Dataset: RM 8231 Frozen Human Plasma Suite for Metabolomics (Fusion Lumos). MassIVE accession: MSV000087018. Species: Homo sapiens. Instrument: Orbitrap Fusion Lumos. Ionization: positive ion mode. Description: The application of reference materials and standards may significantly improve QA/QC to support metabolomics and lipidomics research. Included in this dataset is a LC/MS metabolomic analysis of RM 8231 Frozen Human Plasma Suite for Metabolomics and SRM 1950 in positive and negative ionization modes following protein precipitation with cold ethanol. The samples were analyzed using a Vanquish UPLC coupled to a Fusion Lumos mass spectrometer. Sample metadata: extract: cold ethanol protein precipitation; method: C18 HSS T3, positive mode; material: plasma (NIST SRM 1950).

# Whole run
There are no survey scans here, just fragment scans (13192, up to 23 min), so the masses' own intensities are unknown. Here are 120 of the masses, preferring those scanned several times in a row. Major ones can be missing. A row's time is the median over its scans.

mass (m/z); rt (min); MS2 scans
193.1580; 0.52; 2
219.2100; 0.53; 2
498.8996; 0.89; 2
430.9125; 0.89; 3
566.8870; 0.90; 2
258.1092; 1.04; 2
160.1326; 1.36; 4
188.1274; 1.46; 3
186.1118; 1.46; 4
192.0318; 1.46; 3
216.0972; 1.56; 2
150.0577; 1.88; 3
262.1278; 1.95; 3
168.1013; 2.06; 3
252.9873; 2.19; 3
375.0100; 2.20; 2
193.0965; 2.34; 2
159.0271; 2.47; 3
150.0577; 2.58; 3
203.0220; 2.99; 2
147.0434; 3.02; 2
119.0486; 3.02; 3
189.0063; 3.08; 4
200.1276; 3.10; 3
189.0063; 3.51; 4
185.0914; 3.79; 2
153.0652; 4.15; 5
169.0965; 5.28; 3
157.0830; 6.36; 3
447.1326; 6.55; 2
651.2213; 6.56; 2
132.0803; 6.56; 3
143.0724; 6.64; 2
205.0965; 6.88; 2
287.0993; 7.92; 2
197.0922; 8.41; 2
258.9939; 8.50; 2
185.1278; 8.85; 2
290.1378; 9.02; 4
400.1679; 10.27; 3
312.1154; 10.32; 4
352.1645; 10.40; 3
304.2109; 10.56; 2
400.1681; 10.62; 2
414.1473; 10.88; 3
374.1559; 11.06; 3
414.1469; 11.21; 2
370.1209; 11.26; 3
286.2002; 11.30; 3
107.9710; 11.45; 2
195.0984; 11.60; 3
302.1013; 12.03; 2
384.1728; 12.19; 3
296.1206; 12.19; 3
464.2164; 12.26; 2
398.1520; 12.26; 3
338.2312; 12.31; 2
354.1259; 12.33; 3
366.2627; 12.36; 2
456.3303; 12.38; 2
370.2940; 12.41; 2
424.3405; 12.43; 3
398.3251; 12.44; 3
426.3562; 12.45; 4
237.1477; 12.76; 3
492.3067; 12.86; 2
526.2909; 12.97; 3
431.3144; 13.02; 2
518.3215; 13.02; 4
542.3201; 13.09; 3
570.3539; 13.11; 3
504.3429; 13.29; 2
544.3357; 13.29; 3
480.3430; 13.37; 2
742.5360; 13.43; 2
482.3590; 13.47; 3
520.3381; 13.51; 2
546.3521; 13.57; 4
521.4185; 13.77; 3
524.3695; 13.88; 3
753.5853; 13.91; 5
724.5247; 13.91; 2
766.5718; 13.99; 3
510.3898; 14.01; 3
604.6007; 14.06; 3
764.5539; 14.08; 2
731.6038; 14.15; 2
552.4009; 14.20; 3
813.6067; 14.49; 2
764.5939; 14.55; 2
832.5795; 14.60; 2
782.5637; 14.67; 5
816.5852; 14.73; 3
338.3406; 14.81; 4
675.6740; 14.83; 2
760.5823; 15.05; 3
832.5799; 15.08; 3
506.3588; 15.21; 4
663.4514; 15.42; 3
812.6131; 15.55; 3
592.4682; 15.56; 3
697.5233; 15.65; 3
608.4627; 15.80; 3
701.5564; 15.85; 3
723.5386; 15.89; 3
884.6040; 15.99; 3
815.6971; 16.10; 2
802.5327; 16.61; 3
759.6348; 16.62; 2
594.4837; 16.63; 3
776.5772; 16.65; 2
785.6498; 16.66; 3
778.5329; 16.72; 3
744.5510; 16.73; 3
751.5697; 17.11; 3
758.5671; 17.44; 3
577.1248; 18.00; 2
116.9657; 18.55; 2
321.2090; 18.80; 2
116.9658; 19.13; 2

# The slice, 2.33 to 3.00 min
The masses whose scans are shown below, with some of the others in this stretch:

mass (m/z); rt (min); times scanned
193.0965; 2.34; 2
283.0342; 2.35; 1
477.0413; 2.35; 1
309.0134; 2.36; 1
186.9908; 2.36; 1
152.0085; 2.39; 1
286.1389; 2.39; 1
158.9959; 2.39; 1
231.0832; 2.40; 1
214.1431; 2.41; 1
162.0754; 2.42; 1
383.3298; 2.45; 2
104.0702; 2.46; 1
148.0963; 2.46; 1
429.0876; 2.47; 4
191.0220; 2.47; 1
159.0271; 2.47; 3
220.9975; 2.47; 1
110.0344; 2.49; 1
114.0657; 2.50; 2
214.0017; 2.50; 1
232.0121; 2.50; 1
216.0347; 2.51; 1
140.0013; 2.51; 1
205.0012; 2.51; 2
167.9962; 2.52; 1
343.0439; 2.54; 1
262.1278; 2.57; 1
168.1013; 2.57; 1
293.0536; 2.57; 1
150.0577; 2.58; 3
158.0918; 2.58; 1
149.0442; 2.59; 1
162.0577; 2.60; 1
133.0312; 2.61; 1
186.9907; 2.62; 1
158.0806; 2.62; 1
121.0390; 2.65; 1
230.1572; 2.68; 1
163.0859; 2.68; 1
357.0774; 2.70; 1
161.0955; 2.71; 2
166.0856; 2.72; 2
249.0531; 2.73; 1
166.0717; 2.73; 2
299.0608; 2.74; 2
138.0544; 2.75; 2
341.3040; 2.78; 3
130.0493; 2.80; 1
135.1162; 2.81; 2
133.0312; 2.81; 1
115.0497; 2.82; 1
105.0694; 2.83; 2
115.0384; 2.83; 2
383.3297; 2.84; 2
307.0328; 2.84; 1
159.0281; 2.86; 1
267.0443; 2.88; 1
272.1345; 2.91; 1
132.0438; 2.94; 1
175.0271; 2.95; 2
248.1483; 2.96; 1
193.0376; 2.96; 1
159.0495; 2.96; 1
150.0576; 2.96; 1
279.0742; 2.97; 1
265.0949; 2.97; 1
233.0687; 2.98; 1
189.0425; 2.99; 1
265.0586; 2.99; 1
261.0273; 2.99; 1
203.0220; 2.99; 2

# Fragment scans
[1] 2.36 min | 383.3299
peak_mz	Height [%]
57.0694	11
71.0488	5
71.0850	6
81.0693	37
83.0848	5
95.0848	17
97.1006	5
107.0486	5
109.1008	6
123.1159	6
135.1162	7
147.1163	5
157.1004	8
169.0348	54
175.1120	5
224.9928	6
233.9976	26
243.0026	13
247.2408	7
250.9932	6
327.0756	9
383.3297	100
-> Likely formula C27H42O ([M+H]+, ion C27H43O+).

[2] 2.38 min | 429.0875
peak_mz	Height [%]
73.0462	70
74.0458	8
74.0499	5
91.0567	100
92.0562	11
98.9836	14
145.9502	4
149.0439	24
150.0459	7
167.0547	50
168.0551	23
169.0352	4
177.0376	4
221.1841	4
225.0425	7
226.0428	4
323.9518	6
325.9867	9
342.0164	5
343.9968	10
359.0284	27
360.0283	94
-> Reads as siloxane background ion. This scan alone may not settle the call.

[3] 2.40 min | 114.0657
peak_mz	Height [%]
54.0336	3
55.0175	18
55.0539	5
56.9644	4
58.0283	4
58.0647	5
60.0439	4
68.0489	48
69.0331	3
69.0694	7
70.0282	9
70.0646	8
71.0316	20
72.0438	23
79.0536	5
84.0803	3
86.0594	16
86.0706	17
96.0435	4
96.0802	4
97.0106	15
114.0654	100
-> Likely formula C4H7N3O ([M+H]+, ion C4H8N3O+).

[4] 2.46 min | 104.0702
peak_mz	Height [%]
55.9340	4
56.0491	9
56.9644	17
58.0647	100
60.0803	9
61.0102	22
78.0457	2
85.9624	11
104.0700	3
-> Likely formula C4H9NO2 ([M+H]+, ion C4H10NO2+). Class: Carboxylic acids and derivatives.
Ranked candidates for C4H9NO2 [M+H]+: 2-aminobutyric acid, CCC(N)C(=O)O, p=10%; N-Ethylglycine, CCNCC(=O)O, p=3%; Dimethylglycine, CN(C)CC(=O)O, p=3%; something else, p=84%
Peaks: 104.0700 C4H10NO2+ (precursor); 60.0803 C3H10N+ loss of CO2; 58.0647 C3H8N+ loss of CH2O2; 56.0491 C3H6N+ loss of CH4O2

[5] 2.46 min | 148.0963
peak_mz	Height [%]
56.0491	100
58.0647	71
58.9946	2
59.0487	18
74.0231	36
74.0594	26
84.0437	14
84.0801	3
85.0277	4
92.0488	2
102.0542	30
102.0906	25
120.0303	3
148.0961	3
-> Composition C6H14NO3+; not identified further. Class: Carboxylic acids and derivatives.
Peaks: 148.0961 C6H14NO3+ (precursor); 102.0906 C5H12NO+ loss of CH2O2; 102.0542 C4H8NO2+ loss of C2H6O; 84.0437 C4H6NO+; 74.0594 C3H8NO+ loss of C3H6O2; 74.0231 C2H4NO2+ loss of C4H10O; 59.0487 C3H7O+ loss of C3H7NO2; 58.0647 C3H8N+ loss of C3H6O3; 56.0491 C3H6N+ loss of C3H8O3

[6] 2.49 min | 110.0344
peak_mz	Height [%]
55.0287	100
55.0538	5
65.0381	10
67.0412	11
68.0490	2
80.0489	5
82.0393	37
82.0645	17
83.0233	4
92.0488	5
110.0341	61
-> Likely formula C4H3N3O ([M+H]+, ion C4H4N3O+).
Peaks: 110.0341 C4H4N3O+ (precursor); 83.0233 C3H3N2O+ loss of HCN; 82.0393 C3H4N3+ loss of CO; 55.0287 C2H3N2+ loss of C2HNO

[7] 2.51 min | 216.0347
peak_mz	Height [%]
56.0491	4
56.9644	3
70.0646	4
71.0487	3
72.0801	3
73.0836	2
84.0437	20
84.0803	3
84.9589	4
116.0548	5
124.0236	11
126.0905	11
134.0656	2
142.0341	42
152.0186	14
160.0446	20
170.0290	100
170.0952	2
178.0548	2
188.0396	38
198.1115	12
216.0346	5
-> Losses from the precursor: CO to 188.0396, CH2O2 to 170.0290, CH2O2 + H2O to 152.0186, C2H2O3 to 142.0341.

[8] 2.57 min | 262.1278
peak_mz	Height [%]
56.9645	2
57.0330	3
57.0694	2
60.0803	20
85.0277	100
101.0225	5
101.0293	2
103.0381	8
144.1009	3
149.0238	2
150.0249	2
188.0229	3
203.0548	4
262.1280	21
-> [M+H]+ of CAR 4:1;O2, C11H19NO6; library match, given at the level the spectrum supports. The places of the oxygens and of any double bond are not determined.
Peaks: 262.1280 C11H20NO6+ (precursor); 144.1009 C7H14NO2+; 103.0381 C4H7O3+; 101.0225 C4H5O3+; 85.0277 C4H5O2+; 60.0803 C3H10N+; 57.0330 C3H5O+

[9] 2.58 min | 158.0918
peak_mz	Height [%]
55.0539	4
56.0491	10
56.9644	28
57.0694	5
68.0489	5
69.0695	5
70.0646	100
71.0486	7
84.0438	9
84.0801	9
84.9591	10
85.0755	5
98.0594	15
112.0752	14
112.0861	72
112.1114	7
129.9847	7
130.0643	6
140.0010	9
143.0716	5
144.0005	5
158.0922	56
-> Likely formula C6H11N3O2 ([M+H]+, ion C6H12N3O2+).
Ranked candidates for C6H11N3O2 [M+H]+: 2-amino-5-(cyanoamino)pentanoic acid, N#CNCCCC(N)C(=O)O, p=21%; NC1=NCCCC(C(=O)O)N1, p=4%; something else, p=75%
Peaks: 158.0922 C6H12N3O2+ (precursor); 112.0861 C5H10N3+ loss of CH2O2; 98.0594 C5H8NO+ loss of CH4N2O; 85.0755 C4H9N2+ loss of C2H3NO2; 84.0801 C5H10N+ loss of CH2N2O2; 84.0438 C4H6NO+ loss of C2H6N2O; 71.0486 C4H7O+ loss of C2H5N3O; 70.0646 C4H8N+ loss of C2H4N2O2; 69.0695 C5H9+ loss of CH3N3O2; 68.0489 C4H6N+ loss of C2H6N2O2; 57.0694 C4H9+; 56.0491 C3H6N+; 55.0539 C4H7+

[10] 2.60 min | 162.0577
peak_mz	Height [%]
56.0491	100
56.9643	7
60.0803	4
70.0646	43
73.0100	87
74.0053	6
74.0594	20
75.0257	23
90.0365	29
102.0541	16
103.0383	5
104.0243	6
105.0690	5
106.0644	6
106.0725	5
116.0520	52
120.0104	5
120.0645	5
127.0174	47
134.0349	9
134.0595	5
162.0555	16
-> Composition C6H12NO2S+; not identified further.
Peaks: 162.0555 C6H12NO2S+ (precursor); 120.0104 C3H6NO2S+ loss of C3H6; 116.0520 C5H10NS+ loss of CH2O2; 102.0541 C4H8NO2+ loss of C2H4S; 90.0365 C3H8NS+ loss of C3H4O2; 75.0257 C3H7S+ loss of C3H5NO2; 74.0594 C3H8NO+ loss of C3H4OS; 74.0053 C2H4NS+ loss of C4H8O2; 73.0100 C3H5S+ loss of C3H7NO2; 70.0646 C4H8N+ loss of C2H4O2S; 60.0803 C3H10N+; 56.0491 C3H6N+

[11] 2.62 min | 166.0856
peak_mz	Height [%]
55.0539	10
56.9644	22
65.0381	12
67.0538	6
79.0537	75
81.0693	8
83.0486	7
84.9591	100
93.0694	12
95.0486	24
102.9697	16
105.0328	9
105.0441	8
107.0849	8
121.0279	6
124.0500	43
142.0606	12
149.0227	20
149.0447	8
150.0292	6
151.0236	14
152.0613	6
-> Ion formula probably C9H12NO2+. Some main peaks are unassigned, so the spectrum may be mixed.

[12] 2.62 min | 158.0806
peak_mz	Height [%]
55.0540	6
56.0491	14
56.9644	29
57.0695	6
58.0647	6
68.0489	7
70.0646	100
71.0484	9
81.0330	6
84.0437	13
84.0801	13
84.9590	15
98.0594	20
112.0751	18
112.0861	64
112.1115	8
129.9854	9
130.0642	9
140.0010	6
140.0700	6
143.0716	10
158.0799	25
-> Composition C7H12NO3+; not identified further.
Peaks: 158.0799 C7H12NO3+ (precursor); 140.0700 C7H10NO2+ loss of H2O; 112.0751 C6H10NO+ loss of CH2O2; 98.0594 C5H8NO+ loss of C2H4O2; 84.0801 C5H10N+ loss of C2H2O3; 84.0437 C4H6NO+ loss of C3H6O2; 81.0330 C5H5O+ loss of C2H7NO2; 71.0484 C4H7O+ loss of C3H5NO2; 70.0646 C4H8N+ loss of C3H4O3; 68.0489 C4H6N+ loss of C3H6O3; 58.0647 C3H8N+; 57.0695 C4H9+; 56.0491 C3H6N+; 55.0540 C4H7+

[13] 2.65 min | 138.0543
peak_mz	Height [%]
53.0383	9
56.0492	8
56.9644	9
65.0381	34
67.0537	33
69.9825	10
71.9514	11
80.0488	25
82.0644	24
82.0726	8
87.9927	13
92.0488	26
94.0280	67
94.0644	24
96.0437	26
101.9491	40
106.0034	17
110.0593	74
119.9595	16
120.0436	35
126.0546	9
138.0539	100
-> [M+H-H2O]+ of C7H9NO3; a weak lead is 1-(2-hydroxyethyl)pyrrole-2-carboxylic acid, O=C(O)c1cccn1CCO or something close to it.
Ranked candidates: 1-(2-hydroxyethyl)pyrrole-2-carboxylic acid, O=C(O)c1cccn1CCO as [M+H-H2O]+, p=27%; 4,5-dihydro-1H-pyrano[3,4-b]pyrrol-7-one, O=C1OCCc2cc[nH]c21 as [M+H]+, p=3%; something else, p=70%
Peaks: 138.0539 C7H8NO2+ (precursor); 120.0436 C7H6NO+ loss of H2O; 110.0593 C6H8NO+ loss of CO; 96.0437 C5H6NO+ loss of C2H2O; 94.0644 C6H8N+ loss of CO2; 94.0280 C5H4NO+ loss of C2H4O; 92.0488 C6H6N+ loss of CH2O2; 82.0644 C5H8N+ loss of C2O2; 80.0488 C5H6N+ loss of C2H2O2; 67.0537 C5H7+ loss of C2HNO2; 65.0381 C5H5+ loss of C2H3NO2; 56.0492 C3H6N+ loss of C4H2O2; 53.0383 C4H5+ loss of C3H3NO2

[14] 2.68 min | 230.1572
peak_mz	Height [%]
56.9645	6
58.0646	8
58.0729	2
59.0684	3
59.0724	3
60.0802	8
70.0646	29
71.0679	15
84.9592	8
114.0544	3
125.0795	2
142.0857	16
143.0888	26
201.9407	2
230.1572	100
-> [M]+ of C11H21N2O3; best candidate, uncertain: Tmap, CC(C(=O)N1CCCC1C(=O)[O-])[N+](C)(C)C. The selected precursor is its M+1 isotope peak.

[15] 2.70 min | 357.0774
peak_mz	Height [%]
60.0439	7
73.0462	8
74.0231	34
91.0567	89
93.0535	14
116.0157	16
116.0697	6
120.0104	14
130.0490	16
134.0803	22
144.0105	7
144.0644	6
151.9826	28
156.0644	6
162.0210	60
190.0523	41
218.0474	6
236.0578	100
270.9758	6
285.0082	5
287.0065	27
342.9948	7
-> Likely formula C11H20N2O7S2 ([M+H]+, ion C11H21N2O7S2+). Class: Carboxylic acids and derivatives.
Peaks: 285.0082 C8H13O7S2+ loss of C3H8N2; 236.0578 C8H14NO5S+; 218.0474 C8H12NO4S+; 190.0523 C7H12NO3S+; 162.0210 C5H8NO3S+; 156.0644 C7H10NO3+; 151.9826 C3H6NO2S2+; 144.0644 C6H10NO3+; 144.0105 C5H6NO2S+; 134.0803 C5H12NO3+; 130.0490 C5H8NO3+; 120.0104 C3H6NO2S+; 116.0697 C5H10NO2+; 116.0157 C4H6NOS+; 93.0535 C3H9O3+; 91.0567 C4H11S+; 74.0231 C2H4NO2+; 60.0439 C2H6NO+

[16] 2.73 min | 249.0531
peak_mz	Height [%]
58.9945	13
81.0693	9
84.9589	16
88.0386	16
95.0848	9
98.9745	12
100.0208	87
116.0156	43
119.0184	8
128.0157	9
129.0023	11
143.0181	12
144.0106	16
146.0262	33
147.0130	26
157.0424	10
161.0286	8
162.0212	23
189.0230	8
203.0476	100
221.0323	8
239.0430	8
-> Likely formula C8H12N2O5S ([M+H]+, ion C8H13N2O5S+). Class: Carboxylic acids and derivatives.
Ranked candidates for C8H12N2O5S [M+H]+: CC1(C(=O)O)NC(C(=O)NCC(=O)O)CS1 (in silico), p=17%; O=C(O)CNC(=O)C1CSCC(C(=O)O)N1 (in silico), p=3%; something else, p=80%
Peaks: 203.0476 C7H11N2O3S+ loss of CH2O2; 162.0212 C5H8NO3S+ loss of C3H5NO2; 157.0424 C6H9N2OS+ loss of C2H4O4; 146.0262 C5H8NO2S+; 144.0106 C5H6NO2S+; 128.0157 C5H6NOS+; 116.0156 C4H6NOS+; 100.0208 C4H6NS+; 98.9745 H3O4S+; 95.0848 C7H11+; 88.0386 C3H6NO2+; 81.0693 C6H9+; 58.9945 C2H3S+

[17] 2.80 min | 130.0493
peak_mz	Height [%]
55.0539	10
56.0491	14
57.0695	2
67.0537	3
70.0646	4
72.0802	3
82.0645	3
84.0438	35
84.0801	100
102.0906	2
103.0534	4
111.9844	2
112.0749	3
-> Composition C5H8NO3+; not identified further. Possibly formed in the source. Some main peaks are unassigned, so the spectrum may be mixed.

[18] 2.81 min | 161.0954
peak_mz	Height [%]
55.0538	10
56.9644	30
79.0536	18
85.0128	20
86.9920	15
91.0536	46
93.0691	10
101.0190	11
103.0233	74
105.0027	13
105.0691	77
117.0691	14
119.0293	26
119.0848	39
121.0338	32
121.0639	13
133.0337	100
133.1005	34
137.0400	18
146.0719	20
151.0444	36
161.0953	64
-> Composition C11H13O+; not identified further.

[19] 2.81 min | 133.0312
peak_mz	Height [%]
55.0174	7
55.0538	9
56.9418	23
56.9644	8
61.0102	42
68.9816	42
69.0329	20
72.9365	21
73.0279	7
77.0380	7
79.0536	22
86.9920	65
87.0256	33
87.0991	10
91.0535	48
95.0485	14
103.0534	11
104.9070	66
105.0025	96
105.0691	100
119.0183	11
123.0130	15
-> Ion formula probably C5H9O2S+. This ion alone may not settle the call. Some main peaks are unassigned, so the spectrum may be mixed.

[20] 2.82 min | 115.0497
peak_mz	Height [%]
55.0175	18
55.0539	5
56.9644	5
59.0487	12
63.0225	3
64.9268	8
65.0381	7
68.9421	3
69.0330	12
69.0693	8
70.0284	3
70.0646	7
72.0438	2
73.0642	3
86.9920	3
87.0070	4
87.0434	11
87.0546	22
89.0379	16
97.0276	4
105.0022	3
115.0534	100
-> Losses from the precursor: CO to 87.0546, HNCO to 72.0438, CH3NO to 70.0284. Small ions: 87.0546 C3H7N2O+, 87.0434 C4H7O2+, 72.0438 C3H6NO+, 70.0284 C3H4NO+, 69.0330 C4H5O+, 65.0381 C5H5+, 63.0225 C5H3+, 59.0487 C3H7O+, 55.0175 C3H3O+.

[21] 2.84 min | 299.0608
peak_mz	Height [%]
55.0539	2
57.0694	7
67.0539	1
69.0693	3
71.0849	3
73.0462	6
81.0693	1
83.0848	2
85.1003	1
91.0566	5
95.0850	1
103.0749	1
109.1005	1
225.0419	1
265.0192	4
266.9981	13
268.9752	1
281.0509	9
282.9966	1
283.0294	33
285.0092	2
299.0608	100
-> Small ions: 83.0848 C6H11+, 71.0849 C5H11+, 69.0693 C5H9+, 57.0694 C4H9+, 55.0539 C4H7+.

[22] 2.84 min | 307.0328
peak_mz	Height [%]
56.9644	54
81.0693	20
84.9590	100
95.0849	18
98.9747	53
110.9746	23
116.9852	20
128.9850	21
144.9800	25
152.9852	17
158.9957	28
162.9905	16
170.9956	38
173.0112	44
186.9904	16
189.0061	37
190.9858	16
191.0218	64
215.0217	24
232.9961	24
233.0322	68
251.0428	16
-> Likely calcium adduct ion: CaC9H15O9+.

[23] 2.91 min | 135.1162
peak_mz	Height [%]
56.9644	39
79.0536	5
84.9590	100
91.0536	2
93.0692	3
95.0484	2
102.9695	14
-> Ion formula probably C10H15+. This ion alone may not settle the call. Some main peaks are unassigned, so the spectrum may be mixed.

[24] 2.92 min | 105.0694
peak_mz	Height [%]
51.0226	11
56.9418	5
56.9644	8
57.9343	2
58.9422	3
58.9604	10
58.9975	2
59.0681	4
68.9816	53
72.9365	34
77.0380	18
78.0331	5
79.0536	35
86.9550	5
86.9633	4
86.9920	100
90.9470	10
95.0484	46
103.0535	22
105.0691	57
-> Ion formula probably C8H9+.

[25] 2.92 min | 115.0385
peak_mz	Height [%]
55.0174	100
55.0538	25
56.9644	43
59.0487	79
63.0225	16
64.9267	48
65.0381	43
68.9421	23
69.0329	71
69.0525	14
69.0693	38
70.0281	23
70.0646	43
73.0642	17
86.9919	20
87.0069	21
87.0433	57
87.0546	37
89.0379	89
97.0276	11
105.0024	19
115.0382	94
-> Losses from the precursor: CO to 87.0433, C2H4 to 87.0069, CH2O2 to 69.0329, C2H4O2 to 55.0174. Small ions: 97.0276 C5H5O2+, 87.0433 C4H7O2+, 87.0069 C3H3O3+, 70.0281 C3H4NO+, 69.0329 C4H5O+, 65.0381 C5H5+, 63.0225 C5H3+, 59.0487 C3H7O+, 55.0538 C4H7+, 55.0174 C3H3O+.

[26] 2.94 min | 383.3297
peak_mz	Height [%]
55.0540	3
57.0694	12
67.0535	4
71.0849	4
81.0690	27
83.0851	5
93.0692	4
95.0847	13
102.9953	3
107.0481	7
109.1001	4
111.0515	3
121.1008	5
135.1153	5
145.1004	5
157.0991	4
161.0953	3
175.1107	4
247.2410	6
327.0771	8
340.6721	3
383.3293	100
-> [M+H]+ of C27H42O; a weak lead is 3,5-cholestadien-7-one, CC(C)CCCC(C)C1CCC2C3C(=O)C=C4C=CCCC4(C)C3CCC12C or something close to it. Class: Steroids and steroid derivatives.
Ranked candidates for C27H42O [M+H]+: 3,5-cholestadien-7-one, CC(C)CCCC(C)C1CCC2C3C(=O)C=C4C=CCCC4(C)C3CCC12C, p=41%; CC(C)CCCC(C)C1CCC2C3=CC=C4CC(=O)CCC4(C)C3CCC21C, p=20%; CC(C)CCCC(C)C1CCC2C3=CC(=O)C4CC=CCC4(C)C3CCC21C, p=6%; something else, p=33%
Peaks: 383.3293 C27H43O+ (precursor); 247.2410 C18H31+; 175.1107 C12H15O+; 161.0953 C11H13O+; 157.0991 C12H13+; 145.1004 C11H13+; 135.1153 C10H15+; 121.1008 C9H13+; 109.1001 C8H13+; 107.0481 C7H7O+; 95.0847 C7H11+; 93.0692 C7H9+; 83.0851 C6H11+; 81.0690 C6H9+; 71.0849 C5H11+; 67.0535 C5H7+; 57.0694 C4H9+; 55.0540 C4H7+

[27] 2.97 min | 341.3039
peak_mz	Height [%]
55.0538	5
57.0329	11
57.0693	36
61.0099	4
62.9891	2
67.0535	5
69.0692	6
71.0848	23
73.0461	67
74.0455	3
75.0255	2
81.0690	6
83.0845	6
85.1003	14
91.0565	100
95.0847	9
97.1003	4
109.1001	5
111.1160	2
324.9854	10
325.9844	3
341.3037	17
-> Composition C21H41O3+; not identified further. This scan alone may not settle the call. Some main peaks are unassigned, so the spectrum may be mixed.

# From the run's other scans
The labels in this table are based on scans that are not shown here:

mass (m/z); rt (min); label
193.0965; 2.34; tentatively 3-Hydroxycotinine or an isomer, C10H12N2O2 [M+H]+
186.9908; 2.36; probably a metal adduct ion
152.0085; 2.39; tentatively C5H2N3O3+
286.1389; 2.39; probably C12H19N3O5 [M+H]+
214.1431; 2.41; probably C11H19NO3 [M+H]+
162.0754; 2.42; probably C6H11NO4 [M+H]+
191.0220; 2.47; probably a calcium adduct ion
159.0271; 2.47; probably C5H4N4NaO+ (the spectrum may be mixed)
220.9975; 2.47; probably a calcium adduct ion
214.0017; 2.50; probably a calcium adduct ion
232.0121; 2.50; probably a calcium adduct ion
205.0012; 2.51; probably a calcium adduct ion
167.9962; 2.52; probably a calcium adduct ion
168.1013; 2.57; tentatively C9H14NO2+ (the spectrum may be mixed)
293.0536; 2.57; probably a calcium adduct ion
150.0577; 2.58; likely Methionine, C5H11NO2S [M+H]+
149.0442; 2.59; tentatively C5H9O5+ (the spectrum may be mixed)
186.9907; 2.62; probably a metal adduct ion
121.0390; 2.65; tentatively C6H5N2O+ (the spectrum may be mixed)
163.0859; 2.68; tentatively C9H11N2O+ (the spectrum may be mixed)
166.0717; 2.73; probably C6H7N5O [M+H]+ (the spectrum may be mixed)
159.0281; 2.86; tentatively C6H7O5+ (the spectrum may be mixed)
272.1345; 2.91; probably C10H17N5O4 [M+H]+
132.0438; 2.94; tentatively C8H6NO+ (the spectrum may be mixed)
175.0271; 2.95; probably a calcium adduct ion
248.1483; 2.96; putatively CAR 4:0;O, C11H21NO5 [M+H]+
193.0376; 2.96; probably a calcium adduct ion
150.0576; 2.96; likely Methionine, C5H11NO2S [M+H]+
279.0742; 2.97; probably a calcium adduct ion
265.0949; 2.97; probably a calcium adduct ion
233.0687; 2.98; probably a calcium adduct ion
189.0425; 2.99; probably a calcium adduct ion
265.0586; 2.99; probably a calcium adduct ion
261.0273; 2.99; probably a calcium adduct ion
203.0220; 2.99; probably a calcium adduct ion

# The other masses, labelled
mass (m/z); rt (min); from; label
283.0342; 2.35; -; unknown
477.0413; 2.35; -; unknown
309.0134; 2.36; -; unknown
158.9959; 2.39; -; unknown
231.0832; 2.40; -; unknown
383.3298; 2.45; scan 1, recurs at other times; probably C27H42O [M+H]+ (perhaps background, or a peak's tail)
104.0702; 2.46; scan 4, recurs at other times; probably C4H9NO2 [M+H]+ (perhaps background, or a peak's tail)
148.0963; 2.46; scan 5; C6H14NO3+
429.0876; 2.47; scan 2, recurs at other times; probably a siloxane background ion (perhaps background, or a peak's tail)
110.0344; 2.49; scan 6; probably C4H3N3O [M+H]+
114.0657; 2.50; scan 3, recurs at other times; probably C4H7N3O [M+H]+ (perhaps background, or a peak's tail)
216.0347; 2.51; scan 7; unknown
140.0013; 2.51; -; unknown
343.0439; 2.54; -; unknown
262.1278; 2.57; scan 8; putatively CAR 4:1;O2, C11H19NO6 [M+H]+
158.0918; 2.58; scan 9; probably C6H11N3O2 [M+H]+
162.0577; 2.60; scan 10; C6H12NO2S+
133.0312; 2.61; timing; probably [M+H-NH3]+ of the molecule that gives 150.0577 (likely Methionine)
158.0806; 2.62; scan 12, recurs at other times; C7H12NO3+ (perhaps background, or a peak's tail)
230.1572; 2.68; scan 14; perhaps an isotope peak of C11H21N2O3+
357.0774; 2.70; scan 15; probably C11H20N2O7S2 [M+H]+
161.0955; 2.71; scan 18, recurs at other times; probably C11H13O+ (perhaps background, or a peak's tail)
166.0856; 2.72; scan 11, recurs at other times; tentatively C9H12NO2+ (the spectrum may be mixed) (perhaps background, or a peak's tail)
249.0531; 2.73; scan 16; probably C8H12N2O5S [M+H]+
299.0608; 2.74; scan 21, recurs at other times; unknown (perhaps background, or a peak's tail)
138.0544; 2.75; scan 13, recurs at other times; tentatively 1-(2-hydroxyethyl)pyrrole-2-carboxylic acid or an isomer, C7H9NO3 [M+H-H2O]+ (perhaps background, or a peak's tail)
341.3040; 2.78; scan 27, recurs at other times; probably C21H41O3+ (the spectrum may be mixed) (perhaps background, or a peak's tail)
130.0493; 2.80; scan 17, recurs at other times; probably C5H8NO3+ (the spectrum may be mixed) (perhaps background, or a peak's tail)
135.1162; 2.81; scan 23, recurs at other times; tentatively C10H15+ (the spectrum may be mixed) (perhaps background, or a peak's tail)
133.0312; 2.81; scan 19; tentatively C5H9O2S+ (the spectrum may be mixed)
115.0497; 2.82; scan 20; unknown
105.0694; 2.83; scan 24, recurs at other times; tentatively C8H9+ (perhaps background, or a peak's tail)
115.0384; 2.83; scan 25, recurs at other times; unknown (perhaps background, or a peak's tail)
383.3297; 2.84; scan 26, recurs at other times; tentatively 3,5-cholestadien-7-one or an isomer, C27H42O [M+H]+ (perhaps background, or a peak's tail)
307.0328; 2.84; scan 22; probably a calcium adduct ion
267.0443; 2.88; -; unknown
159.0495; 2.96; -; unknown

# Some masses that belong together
- At 2.58 min, 2 masses probably come from one molecule, likely Methionine (C5H11NO2S): 150.0577 [M+H]+ and 133.0312 [M+H-NH3]+.